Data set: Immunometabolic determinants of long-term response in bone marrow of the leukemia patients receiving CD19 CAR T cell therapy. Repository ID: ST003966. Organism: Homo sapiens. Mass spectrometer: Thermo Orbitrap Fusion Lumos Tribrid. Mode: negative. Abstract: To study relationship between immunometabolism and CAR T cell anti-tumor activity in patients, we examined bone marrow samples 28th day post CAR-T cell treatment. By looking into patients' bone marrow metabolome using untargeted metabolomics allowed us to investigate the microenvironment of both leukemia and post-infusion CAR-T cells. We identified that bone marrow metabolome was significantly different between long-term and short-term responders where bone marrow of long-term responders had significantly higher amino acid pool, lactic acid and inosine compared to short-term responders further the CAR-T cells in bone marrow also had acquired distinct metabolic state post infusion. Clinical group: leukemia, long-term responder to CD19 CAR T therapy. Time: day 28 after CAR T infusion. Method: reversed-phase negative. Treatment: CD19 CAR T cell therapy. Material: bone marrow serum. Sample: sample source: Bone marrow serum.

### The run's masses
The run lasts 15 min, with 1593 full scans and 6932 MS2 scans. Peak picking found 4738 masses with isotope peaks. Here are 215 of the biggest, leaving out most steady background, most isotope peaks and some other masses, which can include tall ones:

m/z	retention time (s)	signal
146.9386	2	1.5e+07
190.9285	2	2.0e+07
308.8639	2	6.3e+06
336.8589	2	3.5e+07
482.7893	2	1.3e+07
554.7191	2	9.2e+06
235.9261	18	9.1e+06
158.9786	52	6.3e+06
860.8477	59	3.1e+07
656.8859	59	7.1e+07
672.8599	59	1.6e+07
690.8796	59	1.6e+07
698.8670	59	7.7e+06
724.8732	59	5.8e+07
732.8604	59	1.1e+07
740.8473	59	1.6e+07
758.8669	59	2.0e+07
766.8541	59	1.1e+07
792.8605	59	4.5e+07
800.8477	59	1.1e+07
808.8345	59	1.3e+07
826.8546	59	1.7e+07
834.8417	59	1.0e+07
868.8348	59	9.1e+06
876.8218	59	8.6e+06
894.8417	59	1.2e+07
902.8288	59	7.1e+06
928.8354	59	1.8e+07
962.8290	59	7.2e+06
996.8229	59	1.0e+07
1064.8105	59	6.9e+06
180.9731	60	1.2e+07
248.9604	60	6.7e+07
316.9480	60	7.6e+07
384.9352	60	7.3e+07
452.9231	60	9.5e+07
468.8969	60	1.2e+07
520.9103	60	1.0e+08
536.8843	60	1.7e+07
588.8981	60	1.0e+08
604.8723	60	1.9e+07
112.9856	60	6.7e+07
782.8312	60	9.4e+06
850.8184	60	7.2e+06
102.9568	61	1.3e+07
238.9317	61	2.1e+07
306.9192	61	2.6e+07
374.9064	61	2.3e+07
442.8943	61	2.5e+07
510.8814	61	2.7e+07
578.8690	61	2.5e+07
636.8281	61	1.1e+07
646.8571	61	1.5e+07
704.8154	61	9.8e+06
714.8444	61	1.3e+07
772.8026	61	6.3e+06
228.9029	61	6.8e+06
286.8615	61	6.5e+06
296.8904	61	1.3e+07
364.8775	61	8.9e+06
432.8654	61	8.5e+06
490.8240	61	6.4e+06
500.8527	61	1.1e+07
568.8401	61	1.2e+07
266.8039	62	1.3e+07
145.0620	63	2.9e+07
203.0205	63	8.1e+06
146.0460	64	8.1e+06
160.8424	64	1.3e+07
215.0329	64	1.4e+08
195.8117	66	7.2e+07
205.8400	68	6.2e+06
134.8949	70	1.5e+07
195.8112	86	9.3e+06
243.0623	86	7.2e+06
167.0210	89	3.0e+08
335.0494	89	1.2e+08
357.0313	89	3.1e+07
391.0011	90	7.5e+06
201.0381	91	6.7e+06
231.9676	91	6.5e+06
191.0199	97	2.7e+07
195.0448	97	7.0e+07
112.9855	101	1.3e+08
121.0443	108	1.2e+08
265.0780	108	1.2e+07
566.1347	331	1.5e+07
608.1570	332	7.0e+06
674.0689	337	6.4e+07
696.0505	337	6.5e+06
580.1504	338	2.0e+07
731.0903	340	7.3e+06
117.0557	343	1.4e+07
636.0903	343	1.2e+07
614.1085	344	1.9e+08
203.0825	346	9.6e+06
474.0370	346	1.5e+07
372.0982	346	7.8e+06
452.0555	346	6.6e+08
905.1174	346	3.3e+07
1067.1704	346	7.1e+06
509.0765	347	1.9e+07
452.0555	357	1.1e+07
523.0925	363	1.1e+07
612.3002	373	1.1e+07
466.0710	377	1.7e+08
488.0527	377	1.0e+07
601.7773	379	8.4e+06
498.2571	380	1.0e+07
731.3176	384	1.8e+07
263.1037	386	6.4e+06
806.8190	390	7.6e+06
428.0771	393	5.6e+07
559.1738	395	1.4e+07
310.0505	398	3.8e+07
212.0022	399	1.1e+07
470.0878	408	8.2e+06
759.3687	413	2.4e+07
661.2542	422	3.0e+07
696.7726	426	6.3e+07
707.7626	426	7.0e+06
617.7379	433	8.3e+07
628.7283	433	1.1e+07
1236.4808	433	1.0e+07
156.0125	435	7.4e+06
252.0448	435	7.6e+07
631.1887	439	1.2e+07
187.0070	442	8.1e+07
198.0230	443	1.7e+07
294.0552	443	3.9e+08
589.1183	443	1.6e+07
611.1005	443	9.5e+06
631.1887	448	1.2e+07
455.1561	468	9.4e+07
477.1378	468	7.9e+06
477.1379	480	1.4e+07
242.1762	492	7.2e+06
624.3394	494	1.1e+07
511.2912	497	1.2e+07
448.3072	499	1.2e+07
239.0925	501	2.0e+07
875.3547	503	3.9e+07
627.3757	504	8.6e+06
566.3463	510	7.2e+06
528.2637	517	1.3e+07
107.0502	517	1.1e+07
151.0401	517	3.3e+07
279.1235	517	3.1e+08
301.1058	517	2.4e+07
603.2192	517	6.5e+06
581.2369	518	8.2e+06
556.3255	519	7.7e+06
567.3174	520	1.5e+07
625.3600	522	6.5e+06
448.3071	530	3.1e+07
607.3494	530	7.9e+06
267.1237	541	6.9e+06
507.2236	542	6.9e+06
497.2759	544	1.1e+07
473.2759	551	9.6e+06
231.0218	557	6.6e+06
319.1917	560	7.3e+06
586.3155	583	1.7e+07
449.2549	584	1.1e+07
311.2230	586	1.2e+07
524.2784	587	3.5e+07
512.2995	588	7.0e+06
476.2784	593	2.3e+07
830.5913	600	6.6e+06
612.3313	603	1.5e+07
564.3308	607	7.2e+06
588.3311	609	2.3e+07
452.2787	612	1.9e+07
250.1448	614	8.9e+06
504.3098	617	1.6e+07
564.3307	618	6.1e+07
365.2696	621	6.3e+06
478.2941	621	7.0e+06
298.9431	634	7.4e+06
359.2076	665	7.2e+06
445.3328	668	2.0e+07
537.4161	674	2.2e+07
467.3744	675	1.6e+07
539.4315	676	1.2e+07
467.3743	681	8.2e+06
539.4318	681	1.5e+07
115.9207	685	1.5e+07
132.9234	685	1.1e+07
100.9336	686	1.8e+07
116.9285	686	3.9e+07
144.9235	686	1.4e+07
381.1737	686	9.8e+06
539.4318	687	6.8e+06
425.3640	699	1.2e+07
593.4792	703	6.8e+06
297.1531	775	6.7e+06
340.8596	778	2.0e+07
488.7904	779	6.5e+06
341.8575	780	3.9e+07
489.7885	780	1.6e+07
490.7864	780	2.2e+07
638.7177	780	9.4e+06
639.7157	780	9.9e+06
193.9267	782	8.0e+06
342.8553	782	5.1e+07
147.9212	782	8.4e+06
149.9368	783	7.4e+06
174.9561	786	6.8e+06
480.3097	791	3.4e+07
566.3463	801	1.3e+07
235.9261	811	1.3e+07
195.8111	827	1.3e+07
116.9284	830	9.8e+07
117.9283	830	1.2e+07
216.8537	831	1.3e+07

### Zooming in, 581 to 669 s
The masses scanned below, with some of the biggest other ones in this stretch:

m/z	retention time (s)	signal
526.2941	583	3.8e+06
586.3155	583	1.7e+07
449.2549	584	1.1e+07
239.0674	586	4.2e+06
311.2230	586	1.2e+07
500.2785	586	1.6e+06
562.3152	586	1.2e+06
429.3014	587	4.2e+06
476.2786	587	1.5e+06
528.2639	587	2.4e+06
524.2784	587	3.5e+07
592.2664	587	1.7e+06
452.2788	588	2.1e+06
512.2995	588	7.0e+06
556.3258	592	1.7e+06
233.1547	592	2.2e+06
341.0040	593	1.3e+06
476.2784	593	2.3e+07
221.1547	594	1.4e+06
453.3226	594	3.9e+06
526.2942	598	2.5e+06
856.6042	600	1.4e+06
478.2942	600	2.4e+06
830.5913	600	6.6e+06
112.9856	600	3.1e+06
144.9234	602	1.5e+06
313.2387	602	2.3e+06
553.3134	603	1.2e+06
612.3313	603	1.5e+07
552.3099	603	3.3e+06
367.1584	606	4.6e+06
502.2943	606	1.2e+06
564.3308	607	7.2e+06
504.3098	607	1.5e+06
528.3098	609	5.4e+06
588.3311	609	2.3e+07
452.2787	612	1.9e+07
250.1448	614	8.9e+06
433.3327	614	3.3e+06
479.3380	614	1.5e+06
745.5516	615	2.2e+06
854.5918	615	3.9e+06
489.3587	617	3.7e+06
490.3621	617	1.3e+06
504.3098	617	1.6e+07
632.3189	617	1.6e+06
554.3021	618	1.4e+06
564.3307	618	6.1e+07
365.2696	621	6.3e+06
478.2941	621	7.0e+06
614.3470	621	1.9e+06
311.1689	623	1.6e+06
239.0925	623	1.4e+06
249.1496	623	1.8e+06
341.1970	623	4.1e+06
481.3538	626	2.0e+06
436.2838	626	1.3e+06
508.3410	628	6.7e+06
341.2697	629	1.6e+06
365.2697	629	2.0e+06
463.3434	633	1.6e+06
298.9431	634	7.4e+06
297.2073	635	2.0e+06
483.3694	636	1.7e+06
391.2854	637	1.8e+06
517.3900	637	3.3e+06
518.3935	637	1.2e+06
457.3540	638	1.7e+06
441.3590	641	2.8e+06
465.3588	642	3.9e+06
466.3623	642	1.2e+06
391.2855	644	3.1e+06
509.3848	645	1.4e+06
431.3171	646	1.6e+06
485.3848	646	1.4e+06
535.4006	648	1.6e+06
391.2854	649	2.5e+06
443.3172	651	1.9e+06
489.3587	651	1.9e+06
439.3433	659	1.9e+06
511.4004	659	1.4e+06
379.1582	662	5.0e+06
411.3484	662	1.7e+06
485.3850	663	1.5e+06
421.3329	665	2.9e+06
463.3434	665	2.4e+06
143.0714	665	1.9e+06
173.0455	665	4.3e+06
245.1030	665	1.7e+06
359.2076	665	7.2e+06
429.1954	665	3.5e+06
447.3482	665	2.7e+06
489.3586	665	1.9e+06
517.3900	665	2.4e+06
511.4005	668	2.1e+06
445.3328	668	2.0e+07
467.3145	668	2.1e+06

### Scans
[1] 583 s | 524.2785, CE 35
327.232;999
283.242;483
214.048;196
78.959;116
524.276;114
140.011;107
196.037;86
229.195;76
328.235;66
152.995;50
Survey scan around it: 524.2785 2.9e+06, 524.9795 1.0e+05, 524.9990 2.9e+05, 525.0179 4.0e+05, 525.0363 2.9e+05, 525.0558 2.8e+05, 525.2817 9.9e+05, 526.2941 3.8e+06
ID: Fragments are those of a lysophosphatidylethanolamine. Mass fits LPE 22:6, C27H44NO7P, as [M-H]-.
Peak assignments: m/z 78.959 O3P-; m/z 140.011 C2H7NO4P-; m/z 152.995 C3H6O5P-; m/z 196.037 C5H11NO5P-; m/z 214.048 C5H13NO6P-; m/z 229.195 C17H25-; m/z 283.242 C21H31-; m/z 327.232 C22H31O2-; m/z 524.276 C27H43NO7P- (precursor)

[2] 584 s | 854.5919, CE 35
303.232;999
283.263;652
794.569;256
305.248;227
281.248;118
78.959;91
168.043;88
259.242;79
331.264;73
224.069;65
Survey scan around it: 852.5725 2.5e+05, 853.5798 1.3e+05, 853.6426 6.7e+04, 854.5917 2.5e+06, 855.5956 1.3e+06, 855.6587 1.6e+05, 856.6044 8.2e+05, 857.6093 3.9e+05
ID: Lipid: PC 18:0_20:4 (C46H84NO8P, [M+HCOO]-). Chain lengths come from the fragments; sn-positions and double-bond positions are open.
Peak assignments: m/z 78.959 O3P-; m/z 168.043 C4H11NO4P-; m/z 224.069 C7H15NO5P-; m/z 259.242 C19H31-; m/z 281.248 C18H33O2-; m/z 283.263 C18H35O2-

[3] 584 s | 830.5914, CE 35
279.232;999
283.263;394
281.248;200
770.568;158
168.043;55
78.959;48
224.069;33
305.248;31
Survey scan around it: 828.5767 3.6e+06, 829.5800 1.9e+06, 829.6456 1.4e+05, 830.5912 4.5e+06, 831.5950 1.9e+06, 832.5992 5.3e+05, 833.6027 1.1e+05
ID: Level 3: PC 36:2 | C44H84NO8P | [M+HCOO]-.
Peak assignments: m/z 78.959 O3P-; m/z 168.043 C4H11NO4P-; m/z 279.232 C18H31O2-; m/z 281.248 C18H33O2-; m/z 283.263 C18H35O2-; m/z 770.568 C43H81NO8P-

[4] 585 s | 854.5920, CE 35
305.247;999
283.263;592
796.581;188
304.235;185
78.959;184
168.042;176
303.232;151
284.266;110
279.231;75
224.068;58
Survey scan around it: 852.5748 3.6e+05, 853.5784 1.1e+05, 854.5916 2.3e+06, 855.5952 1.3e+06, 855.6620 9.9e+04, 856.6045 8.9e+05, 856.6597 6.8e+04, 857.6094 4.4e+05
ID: C47H85NO10P-; most likely C46H84NO8P as [M+HCOO]-. No structure assigned. Likely class: Glycerophospholipids.
Peak assignments: m/z 78.959 O3P-; m/z 168.042 C4H11NO4P-; m/z 224.068 C7H15NO5P-; m/z 279.231 C18H31O2-; m/z 283.263 C18H35O2-; m/z 303.232 C20H31O2-; m/z 305.247 C20H33O2-; m/z 796.581 C45H83NO8P-

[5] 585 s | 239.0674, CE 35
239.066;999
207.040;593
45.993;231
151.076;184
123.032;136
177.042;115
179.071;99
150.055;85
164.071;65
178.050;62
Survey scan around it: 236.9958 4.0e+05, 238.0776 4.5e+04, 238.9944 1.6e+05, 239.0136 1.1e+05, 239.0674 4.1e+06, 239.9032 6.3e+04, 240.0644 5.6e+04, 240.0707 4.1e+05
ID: Composition C10H11N2O5-; not identified further. Likely class: Phenols.
Peak assignments: m/z 123.032 C6H5NO2-•; m/z 150.055 C8H8NO2-; m/z 151.076 C9H11O2-; m/z 164.071 C9H10NO2-; m/z 177.042 C9H7NO3-•; m/z 178.050 C9H8NO3-; m/z 207.040 C9H7N2O4-; m/z 239.066 C10H11N2O5- (precursor)

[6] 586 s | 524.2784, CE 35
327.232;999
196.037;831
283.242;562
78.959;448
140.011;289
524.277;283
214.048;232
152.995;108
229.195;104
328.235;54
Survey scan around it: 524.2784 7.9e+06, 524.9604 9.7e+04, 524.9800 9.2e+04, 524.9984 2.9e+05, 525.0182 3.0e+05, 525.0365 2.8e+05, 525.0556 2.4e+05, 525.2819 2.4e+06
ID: [M-H]- of LPE 22:6, C27H44NO7P (rule-based lipid annotation). Double-bond position and branching are not determined.
Peak assignments: m/z 78.959 O3P-; m/z 140.011 C2H7NO4P-; m/z 152.995 C3H6O5P-; m/z 196.037 C5H11NO5P-; m/z 214.048 C5H13NO6P-; m/z 229.195 C17H25-; m/z 283.242 C21H31-; m/z 327.232 C22H31O2-; m/z 524.277 C27H43NO7P- (precursor)

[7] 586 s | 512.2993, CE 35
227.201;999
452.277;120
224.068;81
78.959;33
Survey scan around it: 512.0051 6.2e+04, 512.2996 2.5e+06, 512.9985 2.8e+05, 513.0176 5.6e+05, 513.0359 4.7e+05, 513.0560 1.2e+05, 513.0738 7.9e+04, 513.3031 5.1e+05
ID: Lipid: LPC 14:0 (C22H46NO7P, [M+HCOO]-). Branching and the place of the chain on the backbone are not determined.
Peak assignments: m/z 224.068 C7H15NO5P-; m/z 227.201 C14H27O2-; m/z 452.277 C21H43NO7P-

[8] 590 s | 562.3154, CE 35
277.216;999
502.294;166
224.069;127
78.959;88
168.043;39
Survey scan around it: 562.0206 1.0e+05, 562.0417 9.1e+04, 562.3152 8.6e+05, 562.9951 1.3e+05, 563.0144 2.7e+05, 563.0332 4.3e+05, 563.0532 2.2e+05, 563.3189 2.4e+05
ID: C27H49NO9P-; most likely C26H48NO7P as [M+HCOO]-. No structure assigned. Likely class: Glycerophospholipids. The spectrum may be mixed.
Peak assignments: m/z 78.959 O3P-; m/z 224.069 C7H15NO5P-; m/z 277.216 C18H29O2-

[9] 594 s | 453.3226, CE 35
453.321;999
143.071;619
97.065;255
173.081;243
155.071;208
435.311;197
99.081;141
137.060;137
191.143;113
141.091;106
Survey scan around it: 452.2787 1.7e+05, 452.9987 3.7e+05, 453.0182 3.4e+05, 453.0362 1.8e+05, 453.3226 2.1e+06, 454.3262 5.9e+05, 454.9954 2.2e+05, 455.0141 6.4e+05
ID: C26H45O6-; most likely C26H46O6 as [M-H]-. No structure assigned.
Peak assignments: m/z 97.065 C6H9O-; m/z 99.081 C6H11O-; m/z 137.060 C8H9O2-; m/z 141.091 C8H13O2-; m/z 143.071 C7H11O3-; m/z 155.071 C8H11O3-; m/z 173.081 C8H13O4-; m/z 191.143 C13H19O-; m/z 453.321 C26H45O6- (precursor)

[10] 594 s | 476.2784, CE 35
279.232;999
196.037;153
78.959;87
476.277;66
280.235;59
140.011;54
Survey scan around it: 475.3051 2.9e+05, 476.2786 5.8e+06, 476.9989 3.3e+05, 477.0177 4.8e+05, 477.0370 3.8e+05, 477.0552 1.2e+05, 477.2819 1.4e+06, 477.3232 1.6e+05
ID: Level 3: LPE 18:2 | C23H44NO7P | [M-H]-. The chain is known only by its carbons and double bonds.
Peak assignments: m/z 78.959 O3P-; m/z 140.011 C2H7NO4P-; m/z 196.037 C5H11NO5P-; m/z 279.232 C18H31O2-; m/z 476.277 C23H43NO7P- (precursor)

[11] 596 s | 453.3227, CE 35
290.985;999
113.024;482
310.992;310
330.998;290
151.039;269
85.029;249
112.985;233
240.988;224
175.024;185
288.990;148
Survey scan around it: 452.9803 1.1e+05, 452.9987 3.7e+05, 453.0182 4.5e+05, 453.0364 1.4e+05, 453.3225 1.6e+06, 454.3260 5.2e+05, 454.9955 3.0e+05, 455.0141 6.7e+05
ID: Composition C26H45O6-; not identified further. This scan alone may not settle the call. Much of the strong signal is not assigned to this ion.

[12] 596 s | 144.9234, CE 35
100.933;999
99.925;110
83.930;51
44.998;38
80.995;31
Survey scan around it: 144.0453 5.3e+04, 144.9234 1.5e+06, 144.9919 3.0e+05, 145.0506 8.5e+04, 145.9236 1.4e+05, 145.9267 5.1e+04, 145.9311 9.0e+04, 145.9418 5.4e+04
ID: Likely inorganic or metal-containing ion.

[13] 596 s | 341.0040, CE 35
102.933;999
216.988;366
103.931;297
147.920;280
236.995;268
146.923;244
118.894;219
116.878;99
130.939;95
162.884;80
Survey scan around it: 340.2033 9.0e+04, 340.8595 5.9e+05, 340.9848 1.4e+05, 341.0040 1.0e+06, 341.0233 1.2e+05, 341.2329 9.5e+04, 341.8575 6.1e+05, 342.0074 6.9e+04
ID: Reads as nickel adduct ion (NiC10H11N4O6-).

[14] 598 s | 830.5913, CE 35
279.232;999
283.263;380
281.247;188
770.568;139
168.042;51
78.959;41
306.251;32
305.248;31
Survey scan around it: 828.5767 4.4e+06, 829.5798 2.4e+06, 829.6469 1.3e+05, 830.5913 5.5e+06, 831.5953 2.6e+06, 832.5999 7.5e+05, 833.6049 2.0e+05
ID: Lipid: PC 36:2 (C44H84NO8P, [M+HCOO]-). Sum composition; the individual chains are not resolved.
Peak assignments: m/z 78.959 O3P-; m/z 168.042 C4H11NO4P-; m/z 279.232 C18H31O2-; m/z 281.247 C18H33O2-; m/z 283.263 C18H35O2-; m/z 770.568 C43H81NO8P-

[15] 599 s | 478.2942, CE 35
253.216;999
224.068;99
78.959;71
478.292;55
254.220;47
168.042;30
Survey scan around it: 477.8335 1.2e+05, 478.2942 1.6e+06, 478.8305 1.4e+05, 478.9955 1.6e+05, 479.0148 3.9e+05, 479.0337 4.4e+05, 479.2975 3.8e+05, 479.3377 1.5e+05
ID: C23H45NO7P-; most likely C23H46NO7P as [M-H]-. No structure assigned. Likely class: Glycerophospholipids.
Ranked candidates for C23H46NO7P [M-H]-: CCCCCCC=CCCCCCCCC(=O)OCC(O)COP(=O)(O)OCCN(C)C (in silico), p=15%; other, p=85%
Peak assignments: m/z 78.959 O3P-; m/z 224.068 C7H15NO5P-; m/z 253.216 C16H29O2-; m/z 478.292 C23H45NO7P- (precursor)

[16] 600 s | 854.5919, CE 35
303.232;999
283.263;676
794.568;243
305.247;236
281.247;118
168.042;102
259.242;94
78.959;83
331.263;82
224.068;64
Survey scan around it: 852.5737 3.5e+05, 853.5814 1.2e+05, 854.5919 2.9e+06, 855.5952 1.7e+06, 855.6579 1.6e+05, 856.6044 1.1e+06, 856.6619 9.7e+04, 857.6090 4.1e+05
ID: The fragments point to phosphatidylcholine: PC 18:0_20:4, C46H84NO8P, [M+HCOO]-. Chain lengths come from the fragments; sn-positions and double-bond positions are open.
Peak assignments: m/z 78.959 O3P-; m/z 168.042 C4H11NO4P-; m/z 224.068 C7H15NO5P-; m/z 259.242 C19H31-; m/z 281.247 C18H33O2-; m/z 283.263 C18H35O2-; m/z 303.232 C20H31O2-; m/z 305.247 C20H33O2-; m/z 331.263 C22H35O2-; m/z 794.568 C45H81NO8P-

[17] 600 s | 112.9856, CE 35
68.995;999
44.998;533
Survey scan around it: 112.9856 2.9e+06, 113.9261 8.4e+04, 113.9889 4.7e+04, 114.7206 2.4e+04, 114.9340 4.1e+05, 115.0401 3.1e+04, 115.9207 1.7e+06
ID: Composition C2F3O2-; not identified further. Likely class: Carboxylic acids and derivatives. Possibly formed in the source.
Peak assignments: m/z 68.995 CF3-

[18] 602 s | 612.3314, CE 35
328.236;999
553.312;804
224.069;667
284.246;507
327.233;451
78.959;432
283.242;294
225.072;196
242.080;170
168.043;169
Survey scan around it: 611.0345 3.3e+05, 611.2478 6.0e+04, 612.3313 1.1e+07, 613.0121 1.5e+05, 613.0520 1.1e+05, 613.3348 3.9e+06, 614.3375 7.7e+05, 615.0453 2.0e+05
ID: lysophosphatidylcholine; LPC 22:6; C30H50NO7P; [M+HCOO]-.
Peak assignments: m/z 78.959 O3P-; m/z 168.043 C4H11NO4P-; m/z 224.069 C7H15NO5P-; m/z 283.242 C21H31-

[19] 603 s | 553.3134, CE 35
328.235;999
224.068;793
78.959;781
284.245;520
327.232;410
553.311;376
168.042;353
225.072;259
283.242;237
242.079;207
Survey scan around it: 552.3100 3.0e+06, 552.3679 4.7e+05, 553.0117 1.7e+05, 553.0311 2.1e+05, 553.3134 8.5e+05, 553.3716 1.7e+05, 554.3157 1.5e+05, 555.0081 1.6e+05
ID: C29H47NO7P-; most likely C29H48NO7P as [M-H]-. No structure assigned. Likely class: Glycerophospholipids. What was isolated is the M+1 isotope of that ion. The spectrum may be mixed.

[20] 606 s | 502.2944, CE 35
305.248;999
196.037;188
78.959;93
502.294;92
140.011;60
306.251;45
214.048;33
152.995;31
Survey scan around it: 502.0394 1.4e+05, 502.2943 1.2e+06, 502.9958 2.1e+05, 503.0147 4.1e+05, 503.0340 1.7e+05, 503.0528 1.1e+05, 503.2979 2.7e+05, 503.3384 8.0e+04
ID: Fragments are those of a lysophosphatidylethanolamine. Mass fits LPE 20:3, C25H46NO7P, as [M-H]-. The chain is known only by its carbons and double bonds.
Peak assignments: m/z 78.959 O3P-; m/z 140.011 C2H7NO4P-; m/z 196.037 C5H11NO5P-; m/z 305.248 C20H33O2-; m/z 502.294 C25H45NO7P- (precursor)

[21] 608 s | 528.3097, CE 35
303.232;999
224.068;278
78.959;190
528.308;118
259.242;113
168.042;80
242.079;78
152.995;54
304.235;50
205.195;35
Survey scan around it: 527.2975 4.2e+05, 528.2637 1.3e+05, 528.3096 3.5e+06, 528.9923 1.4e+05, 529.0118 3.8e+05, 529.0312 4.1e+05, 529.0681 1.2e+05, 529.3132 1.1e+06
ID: Composition C27H47NO7P-; not identified further. Likely class: Glycerophospholipids.
Peak assignments: m/z 78.959 O3P-; m/z 152.995 C3H6O5P-; m/z 168.042 C4H11NO4P-; m/z 224.068 C7H15NO5P-; m/z 242.079 C7H17NO6P-; m/z 259.242 C19H31-; m/z 303.232 C20H31O2-; m/z 528.308 C27H47NO7P- (precursor)

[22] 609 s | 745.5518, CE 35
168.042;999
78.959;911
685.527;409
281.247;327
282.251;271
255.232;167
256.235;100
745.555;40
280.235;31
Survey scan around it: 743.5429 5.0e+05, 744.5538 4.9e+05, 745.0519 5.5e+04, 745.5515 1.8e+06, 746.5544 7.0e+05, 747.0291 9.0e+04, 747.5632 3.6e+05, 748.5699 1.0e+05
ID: sphingomyelin; SM 34:2;O2; C39H77N2O6P; [M+HCOO]-.
Peak assignments: m/z 78.959 O3P-; m/z 168.042 C4H11NO4P-; m/z 255.232 C16H31O2-; m/z 281.247 C18H33O2-; m/z 685.527 C38H74N2O6P-; m/z 745.555 C40H78N2O8P- (precursor)

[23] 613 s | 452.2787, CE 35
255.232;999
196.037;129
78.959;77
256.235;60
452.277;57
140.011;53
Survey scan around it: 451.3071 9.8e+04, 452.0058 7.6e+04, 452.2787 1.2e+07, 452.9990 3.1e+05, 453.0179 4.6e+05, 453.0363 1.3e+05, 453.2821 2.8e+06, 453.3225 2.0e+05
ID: [M-H]- of LPE 16:0, C21H44NO7P (rule-based lipid annotation). The spectrum gives chain length, not branching or attachment site.
Peak assignments: m/z 78.959 O3P-; m/z 140.011 C2H7NO4P-; m/z 196.037 C5H11NO5P-; m/z 255.232 C16H31O2-; m/z 452.277 C21H43NO7P- (precursor)

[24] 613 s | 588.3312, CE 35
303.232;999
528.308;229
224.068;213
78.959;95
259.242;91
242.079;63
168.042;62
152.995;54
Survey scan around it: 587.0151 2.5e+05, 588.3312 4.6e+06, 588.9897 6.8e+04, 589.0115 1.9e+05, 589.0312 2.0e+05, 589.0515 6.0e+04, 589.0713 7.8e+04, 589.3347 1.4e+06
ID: Lipid: LPC 20:4 (C28H50NO7P, [M+HCOO]-).
Peak assignments: m/z 78.959 O3P-; m/z 152.995 C3H6O5P-; m/z 168.042 C4H11NO4P-; m/z 224.068 C7H15NO5P-; m/z 242.079 C7H17NO6P-; m/z 259.242 C19H31-; m/z 303.232 C20H31O2-; m/z 528.308 C27H47NO7P-

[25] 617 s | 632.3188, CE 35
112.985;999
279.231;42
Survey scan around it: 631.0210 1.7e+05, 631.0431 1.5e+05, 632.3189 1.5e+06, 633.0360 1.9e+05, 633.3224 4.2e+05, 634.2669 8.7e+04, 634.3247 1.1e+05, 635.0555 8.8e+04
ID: Composition C28H52NNaO11P-; not identified further. This ion alone may not settle the call.
Peak assignments: m/z 112.985 C2H2NaO4-; m/z 279.231 C18H31O2-

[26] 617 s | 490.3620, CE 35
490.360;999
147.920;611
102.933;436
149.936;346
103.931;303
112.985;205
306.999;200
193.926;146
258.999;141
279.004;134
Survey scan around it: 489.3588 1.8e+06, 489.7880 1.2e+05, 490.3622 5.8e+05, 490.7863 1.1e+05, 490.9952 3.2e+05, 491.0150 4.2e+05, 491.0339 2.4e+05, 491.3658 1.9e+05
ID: Composition C30H49O5-; not identified further. What was isolated is the M+1 isotope of that ion. The spectrum may be mixed.

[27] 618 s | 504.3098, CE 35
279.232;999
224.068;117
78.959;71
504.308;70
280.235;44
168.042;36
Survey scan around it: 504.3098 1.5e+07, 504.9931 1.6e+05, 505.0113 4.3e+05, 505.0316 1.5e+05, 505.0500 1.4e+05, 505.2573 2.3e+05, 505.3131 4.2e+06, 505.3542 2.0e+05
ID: Composition C25H47NO7P-; not identified further. Likely class: Glycerophospholipids.
Peak assignments: m/z 78.959 O3P-; m/z 224.068 C7H15NO5P-; m/z 279.232 C18H31O2-; m/z 504.308 C25H47NO7P- (precursor)

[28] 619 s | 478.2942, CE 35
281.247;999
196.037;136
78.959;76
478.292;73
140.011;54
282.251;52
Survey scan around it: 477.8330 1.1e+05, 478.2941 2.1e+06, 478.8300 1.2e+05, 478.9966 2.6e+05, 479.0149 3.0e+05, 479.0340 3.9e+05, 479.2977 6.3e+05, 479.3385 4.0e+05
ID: Fragments are those of a lysophosphatidylethanolamine. Mass fits LPE 18:1, C23H46NO7P, as [M-H]-.
Peak assignments: m/z 78.959 O3P-; m/z 140.011 C2H7NO4P-; m/z 196.037 C5H11NO5P-; m/z 281.247 C18H33O2-; m/z 478.292 C23H45NO7P- (precursor)

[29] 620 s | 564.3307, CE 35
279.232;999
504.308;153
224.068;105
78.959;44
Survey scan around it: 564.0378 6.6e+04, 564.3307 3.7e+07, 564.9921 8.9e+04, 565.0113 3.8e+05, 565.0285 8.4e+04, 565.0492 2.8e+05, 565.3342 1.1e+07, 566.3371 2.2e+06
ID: [M+HCOO]- of LPC 18:2, C26H50NO7P (rule-based lipid annotation).
Peak assignments: m/z 78.959 O3P-; m/z 224.068 C7H15NO5P-; m/z 279.232 C18H31O2-; m/z 504.308 C25H47NO7P-

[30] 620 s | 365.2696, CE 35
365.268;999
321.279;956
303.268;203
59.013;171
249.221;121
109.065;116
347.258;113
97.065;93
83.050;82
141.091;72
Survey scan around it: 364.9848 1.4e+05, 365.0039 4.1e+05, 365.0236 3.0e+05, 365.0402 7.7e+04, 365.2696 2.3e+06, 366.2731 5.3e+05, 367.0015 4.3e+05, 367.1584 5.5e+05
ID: C22H37O4-; most likely C22H38O4 as [M-H]-. No structure assigned. Likely class: Fatty Acyls.
Peak assignments: m/z 59.013 C2H3O2-; m/z 83.050 C5H7O-; m/z 97.065 C6H9O-; m/z 109.065 C7H9O-; m/z 141.091 C8H13O2-; m/z 249.221 C17H29O-; m/z 303.268 C21H35O-; m/z 321.279 C21H37O2-; m/z 347.258 C22H35O3-; m/z 365.268 C22H37O4- (precursor)

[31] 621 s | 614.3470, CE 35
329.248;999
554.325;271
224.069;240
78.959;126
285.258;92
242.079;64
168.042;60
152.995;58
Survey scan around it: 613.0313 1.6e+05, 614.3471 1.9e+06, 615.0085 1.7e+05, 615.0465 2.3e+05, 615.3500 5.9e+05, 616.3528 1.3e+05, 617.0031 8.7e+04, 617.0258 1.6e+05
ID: LPC 22:5, C30H52NO7P, [M+HCOO]-; lysophosphatidylcholine by its class-specific fragments.
Peak assignments: m/z 78.959 O3P-; m/z 152.995 C3H6O5P-; m/z 168.042 C4H11NO4P-; m/z 224.069 C7H15NO5P-; m/z 242.079 C7H17NO6P-; m/z 285.258 C21H33-

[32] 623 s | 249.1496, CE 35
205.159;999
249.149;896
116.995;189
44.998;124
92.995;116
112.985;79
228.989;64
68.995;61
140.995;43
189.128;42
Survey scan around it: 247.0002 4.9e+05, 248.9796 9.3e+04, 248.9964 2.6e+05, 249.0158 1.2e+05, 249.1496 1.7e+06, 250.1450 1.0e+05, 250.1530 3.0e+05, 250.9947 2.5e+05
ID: C15H21O3-; most likely C15H22O3 as [M-H]-. No structure assigned.
Peak assignments: m/z 44.998 CHO2-; m/z 189.128 C13H17O-; m/z 205.159 C14H21O-; m/z 249.149 C15H21O3- (precursor)

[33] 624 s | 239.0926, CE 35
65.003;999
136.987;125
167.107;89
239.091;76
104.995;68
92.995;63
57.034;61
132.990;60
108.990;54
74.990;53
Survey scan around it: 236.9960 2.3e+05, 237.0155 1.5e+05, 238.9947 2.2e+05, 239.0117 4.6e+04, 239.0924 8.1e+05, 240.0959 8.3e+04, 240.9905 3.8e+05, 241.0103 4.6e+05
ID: C12H15O5-; most likely C12H16O5 as [M-H]-. No structure assigned.
Peak assignments: m/z 57.034 C3H5O-; m/z 65.003 C4HO-; m/z 167.107 C10H15O2-; m/z 239.091 C12H15O5- (precursor)

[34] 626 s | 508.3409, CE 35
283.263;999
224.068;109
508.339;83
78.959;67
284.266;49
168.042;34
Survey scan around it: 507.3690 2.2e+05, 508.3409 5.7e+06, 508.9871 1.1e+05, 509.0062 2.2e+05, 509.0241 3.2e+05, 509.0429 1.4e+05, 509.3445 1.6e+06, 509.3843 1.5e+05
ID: Composition C25H51NO7P-; not identified further. Likely class: Glycerophospholipids.
Peak assignments: m/z 78.959 O3P-; m/z 224.068 C7H15NO5P-; m/z 283.263 C18H35O2-; m/z 508.339 C25H51NO7P- (precursor)

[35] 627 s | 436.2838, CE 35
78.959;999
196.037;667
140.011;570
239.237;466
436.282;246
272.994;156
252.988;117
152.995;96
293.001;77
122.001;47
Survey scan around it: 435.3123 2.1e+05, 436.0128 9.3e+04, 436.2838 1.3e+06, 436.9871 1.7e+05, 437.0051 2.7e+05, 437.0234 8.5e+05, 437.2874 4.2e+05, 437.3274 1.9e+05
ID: Composition C21H43NO6P-; not identified further. Likely class: Glycerophospholipids.
Peak assignments: m/z 78.959 O3P-; m/z 122.001 C2H5NO3P-; m/z 140.011 C2H7NO4P-; m/z 152.995 C3H6O5P-; m/z 196.037 C5H11NO5P-; m/z 239.237 C16H31O-; m/z 436.282 C21H43NO6P- (precursor)

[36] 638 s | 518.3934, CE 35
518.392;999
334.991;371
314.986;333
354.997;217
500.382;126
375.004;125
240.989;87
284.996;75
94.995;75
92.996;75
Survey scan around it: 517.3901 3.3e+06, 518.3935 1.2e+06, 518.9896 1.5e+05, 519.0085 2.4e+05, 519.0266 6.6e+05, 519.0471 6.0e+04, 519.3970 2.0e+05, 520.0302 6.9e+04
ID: Composition C32H53O5-; not identified further. What was isolated is the M+1 isotope of that ion.

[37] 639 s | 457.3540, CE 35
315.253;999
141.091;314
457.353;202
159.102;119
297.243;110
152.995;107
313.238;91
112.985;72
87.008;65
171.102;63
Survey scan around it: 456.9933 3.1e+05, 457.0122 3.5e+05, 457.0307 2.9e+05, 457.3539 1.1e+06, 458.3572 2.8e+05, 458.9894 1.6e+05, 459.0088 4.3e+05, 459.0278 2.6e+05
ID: Ion formula probably C26H49O6-.

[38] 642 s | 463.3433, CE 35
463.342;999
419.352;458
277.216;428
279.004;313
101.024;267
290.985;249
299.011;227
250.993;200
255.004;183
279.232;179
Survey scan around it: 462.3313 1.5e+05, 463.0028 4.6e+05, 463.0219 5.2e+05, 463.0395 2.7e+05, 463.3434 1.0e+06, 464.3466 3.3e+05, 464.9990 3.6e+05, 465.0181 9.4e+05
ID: C28H47O5-; most likely C28H48O5 as [M-H]-. No structure assigned. The spectrum may be mixed.

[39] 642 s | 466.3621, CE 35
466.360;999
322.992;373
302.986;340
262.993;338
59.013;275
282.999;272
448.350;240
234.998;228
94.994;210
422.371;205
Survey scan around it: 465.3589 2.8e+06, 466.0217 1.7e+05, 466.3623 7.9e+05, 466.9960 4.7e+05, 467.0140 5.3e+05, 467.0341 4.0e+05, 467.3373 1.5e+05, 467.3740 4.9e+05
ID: Ion formula probably C28H49O5-. What was isolated is the M+1 isotope of that ion. The spectrum may be mixed.

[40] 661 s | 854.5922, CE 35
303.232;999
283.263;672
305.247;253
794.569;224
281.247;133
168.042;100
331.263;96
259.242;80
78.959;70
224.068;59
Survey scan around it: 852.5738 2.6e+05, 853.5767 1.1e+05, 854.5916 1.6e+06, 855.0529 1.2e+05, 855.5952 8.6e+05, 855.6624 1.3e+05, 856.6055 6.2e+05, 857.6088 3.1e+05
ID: PC 18:0_20:4, C46H84NO8P, [M+HCOO]-; phosphatidylcholine by its class-specific fragments. Double-bond positions are not determined.
Peak assignments: m/z 78.959 O3P-; m/z 168.042 C4H11NO4P-; m/z 224.068 C7H15NO5P-; m/z 259.242 C19H31-; m/z 281.247 C18H33O2-; m/z 283.263 C18H35O2-; m/z 303.232 C20H31O2-; m/z 305.247 C20H33O2-; m/z 331.263 C22H35O2-

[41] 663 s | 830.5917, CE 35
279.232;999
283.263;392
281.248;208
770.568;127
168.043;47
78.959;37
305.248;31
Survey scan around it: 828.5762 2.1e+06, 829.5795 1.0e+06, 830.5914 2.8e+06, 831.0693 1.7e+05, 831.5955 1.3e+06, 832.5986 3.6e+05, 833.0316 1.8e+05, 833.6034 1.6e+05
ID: Level 3: PC 36:2 | C44H84NO8P | [M+HCOO]-. Sum composition; the individual chains are not resolved.
Peak assignments: m/z 168.043 C4H11NO4P-; m/z 279.232 C18H31O2-; m/z 281.248 C18H33O2-; m/z 283.263 C18H35O2-; m/z 770.568 C43H81NO8P-

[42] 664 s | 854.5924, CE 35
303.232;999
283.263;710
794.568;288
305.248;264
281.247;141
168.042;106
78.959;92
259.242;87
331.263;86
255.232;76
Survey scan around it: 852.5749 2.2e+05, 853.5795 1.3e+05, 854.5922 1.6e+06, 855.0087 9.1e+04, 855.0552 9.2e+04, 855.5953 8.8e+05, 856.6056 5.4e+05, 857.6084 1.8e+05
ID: Lipid: PC 18:0_20:4 (C46H84NO8P, [M+HCOO]-). Chain lengths come from the fragments; sn-positions and double-bond positions are open.
Peak assignments: m/z 78.959 O3P-; m/z 168.042 C4H11NO4P-; m/z 255.232 C16H31O2-; m/z 259.242 C19H31-; m/z 281.247 C18H33O2-; m/z 283.263 C18H35O2-; m/z 303.232 C20H31O2-; m/z 305.248 C20H33O2-; m/z 331.263 C22H35O2-; m/z 794.568 C45H81NO8P-

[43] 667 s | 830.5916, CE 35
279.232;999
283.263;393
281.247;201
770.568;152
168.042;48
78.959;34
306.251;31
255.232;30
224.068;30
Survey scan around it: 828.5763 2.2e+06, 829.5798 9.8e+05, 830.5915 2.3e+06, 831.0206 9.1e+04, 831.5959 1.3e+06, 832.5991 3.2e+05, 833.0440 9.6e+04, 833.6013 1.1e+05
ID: Level 3: PC 36:2 | C44H84NO8P | [M+HCOO]-. Only the total of carbons and double bonds is known.
Peak assignments: m/z 168.042 C4H11NO4P-; m/z 279.232 C18H31O2-; m/z 281.247 C18H33O2-; m/z 283.263 C18H35O2-; m/z 770.568 C43H81NO8P-

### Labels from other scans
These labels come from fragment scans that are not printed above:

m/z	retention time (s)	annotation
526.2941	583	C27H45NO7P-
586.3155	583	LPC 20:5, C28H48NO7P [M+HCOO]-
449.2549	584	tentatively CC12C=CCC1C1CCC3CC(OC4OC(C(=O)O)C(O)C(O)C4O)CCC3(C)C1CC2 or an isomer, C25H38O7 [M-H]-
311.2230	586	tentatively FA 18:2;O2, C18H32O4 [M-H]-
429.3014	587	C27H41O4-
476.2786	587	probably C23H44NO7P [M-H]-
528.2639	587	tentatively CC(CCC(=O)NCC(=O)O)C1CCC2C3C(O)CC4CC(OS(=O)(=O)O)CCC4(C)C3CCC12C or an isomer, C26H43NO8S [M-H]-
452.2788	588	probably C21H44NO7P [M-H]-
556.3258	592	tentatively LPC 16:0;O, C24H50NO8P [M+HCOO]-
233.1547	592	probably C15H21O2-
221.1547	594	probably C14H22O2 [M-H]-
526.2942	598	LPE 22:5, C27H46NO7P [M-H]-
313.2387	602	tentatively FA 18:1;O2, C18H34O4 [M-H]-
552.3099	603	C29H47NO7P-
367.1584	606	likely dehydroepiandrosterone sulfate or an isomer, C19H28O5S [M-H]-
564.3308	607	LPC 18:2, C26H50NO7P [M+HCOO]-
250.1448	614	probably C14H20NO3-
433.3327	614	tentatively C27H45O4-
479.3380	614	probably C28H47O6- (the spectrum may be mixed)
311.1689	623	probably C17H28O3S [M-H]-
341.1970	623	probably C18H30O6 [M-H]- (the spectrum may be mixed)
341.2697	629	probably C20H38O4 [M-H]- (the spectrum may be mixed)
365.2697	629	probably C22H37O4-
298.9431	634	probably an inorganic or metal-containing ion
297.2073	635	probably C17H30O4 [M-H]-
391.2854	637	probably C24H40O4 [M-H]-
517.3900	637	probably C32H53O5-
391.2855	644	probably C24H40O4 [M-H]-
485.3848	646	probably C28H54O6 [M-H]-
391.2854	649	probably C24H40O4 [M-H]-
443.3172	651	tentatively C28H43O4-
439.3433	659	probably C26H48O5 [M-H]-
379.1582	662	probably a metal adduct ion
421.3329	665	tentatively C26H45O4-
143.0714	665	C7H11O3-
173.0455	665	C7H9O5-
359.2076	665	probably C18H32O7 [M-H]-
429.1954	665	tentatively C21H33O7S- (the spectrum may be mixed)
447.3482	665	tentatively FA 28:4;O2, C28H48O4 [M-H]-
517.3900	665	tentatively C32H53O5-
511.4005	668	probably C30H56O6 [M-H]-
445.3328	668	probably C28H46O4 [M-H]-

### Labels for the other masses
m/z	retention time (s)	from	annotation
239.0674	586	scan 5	C10H11N2O5-
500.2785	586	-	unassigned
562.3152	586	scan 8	probably C26H48NO7P [M+HCOO]- (the spectrum may be mixed)
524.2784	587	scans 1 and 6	LPE 22:6, C27H44NO7P [M-H]-
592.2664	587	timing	probably [M-H+HCOONa]- of the molecule that gives 524.2784 (LPE 22:6)
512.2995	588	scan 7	LPC 14:0, C22H46NO7P [M+HCOO]-
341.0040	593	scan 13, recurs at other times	probably a nickel adduct ion (perhaps background, or a peak's tail)
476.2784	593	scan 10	LPE 18:2, C23H44NO7P [M-H]-
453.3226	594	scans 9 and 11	probably C26H46O6 [M-H]-
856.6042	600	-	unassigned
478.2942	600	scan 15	probably C23H46NO7P [M-H]-
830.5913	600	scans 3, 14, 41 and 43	PC 36:2, C44H84NO8P [M+HCOO]-
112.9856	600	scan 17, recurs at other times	C2F3O2- (perhaps background, or a peak's tail)
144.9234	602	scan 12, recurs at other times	probably an inorganic or metal-containing ion (perhaps background, or a peak's tail)
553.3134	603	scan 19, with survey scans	probably an isotope peak of 552.3099
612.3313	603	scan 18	LPC 22:6, C30H50NO7P [M+HCOO]-
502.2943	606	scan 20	LPE 20:3, C25H46NO7P [M-H]-
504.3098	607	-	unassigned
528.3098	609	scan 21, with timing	C27H47NO7P-, probably an in-source fragment of the molecule that gives 588.3311 (LPC 20:4)
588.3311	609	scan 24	LPC 20:4, C28H50NO7P [M+HCOO]-
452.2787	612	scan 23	LPE 16:0, C21H44NO7P [M-H]-
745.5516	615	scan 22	SM 34:2;O2, C39H77N2O6P [M+HCOO]-
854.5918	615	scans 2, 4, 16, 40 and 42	PC 18:0_20:4, C46H84NO8P [M+HCOO]-
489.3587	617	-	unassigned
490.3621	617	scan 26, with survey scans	probably an isotope peak of 489.3587
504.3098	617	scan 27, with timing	C25H47NO7P-, probably an in-source fragment of the molecule that gives 564.3307 (LPC 18:2)
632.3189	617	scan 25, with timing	probably [M+HCOO+HCOONa]- of the molecule that gives 564.3307 (LPC 18:2)
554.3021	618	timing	probably [M+Cl]- of the molecule that gives 564.3307 (LPC 18:2)
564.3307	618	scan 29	LPC 18:2, C26H50NO7P [M+HCOO]-
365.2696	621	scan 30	probably C22H38O4 [M-H]-
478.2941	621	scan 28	LPE 18:1, C23H46NO7P [M-H]-
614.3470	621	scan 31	LPC 22:5, C30H52NO7P [M+HCOO]-
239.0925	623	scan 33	probably C12H16O5 [M-H]-
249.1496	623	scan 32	probably C15H22O3 [M-H]-
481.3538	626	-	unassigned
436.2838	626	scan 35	C21H43NO6P-
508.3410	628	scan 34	C25H51NO7P-
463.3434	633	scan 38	probably C28H48O5 [M-H]- (the spectrum may be mixed)
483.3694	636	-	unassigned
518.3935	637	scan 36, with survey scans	probably an isotope peak of 517.3900
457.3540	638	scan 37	tentatively C26H49O6-
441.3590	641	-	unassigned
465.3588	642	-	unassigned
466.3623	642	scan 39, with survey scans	probably an isotope peak of 465.3588
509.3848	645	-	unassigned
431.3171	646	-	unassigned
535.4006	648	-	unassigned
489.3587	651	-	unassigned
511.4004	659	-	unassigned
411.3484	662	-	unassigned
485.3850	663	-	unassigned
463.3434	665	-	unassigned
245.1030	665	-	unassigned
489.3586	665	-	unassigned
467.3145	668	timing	probably [M+Na-2H]- of the molecule that gives 445.3328 (C28H46O4)

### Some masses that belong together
- At 587 s, 2 masses probably come from one molecule, LPE 22:6 (C27H44NO7P): 524.2784 [M-H]- and 592.2664 [M-H+HCOONa]-.
- At 609 s, 2 masses probably come from one molecule, LPC 20:4 (C28H50NO7P): 588.3311 [M+HCOO]- and 528.3098 fragment.
- At 618 s, 4 masses probably come from one molecule, LPC 18:2 (C26H50NO7P): 564.3307 [M+HCOO]-, 554.3021 [M+Cl]-, 632.3189 [M+HCOO+HCOONa]- and 504.3098 fragment.
- At 668 s, 2 masses probably come from one molecule, C28H46O4: 445.3328 [M-H]- and 467.3145 [M+Na-2H]-.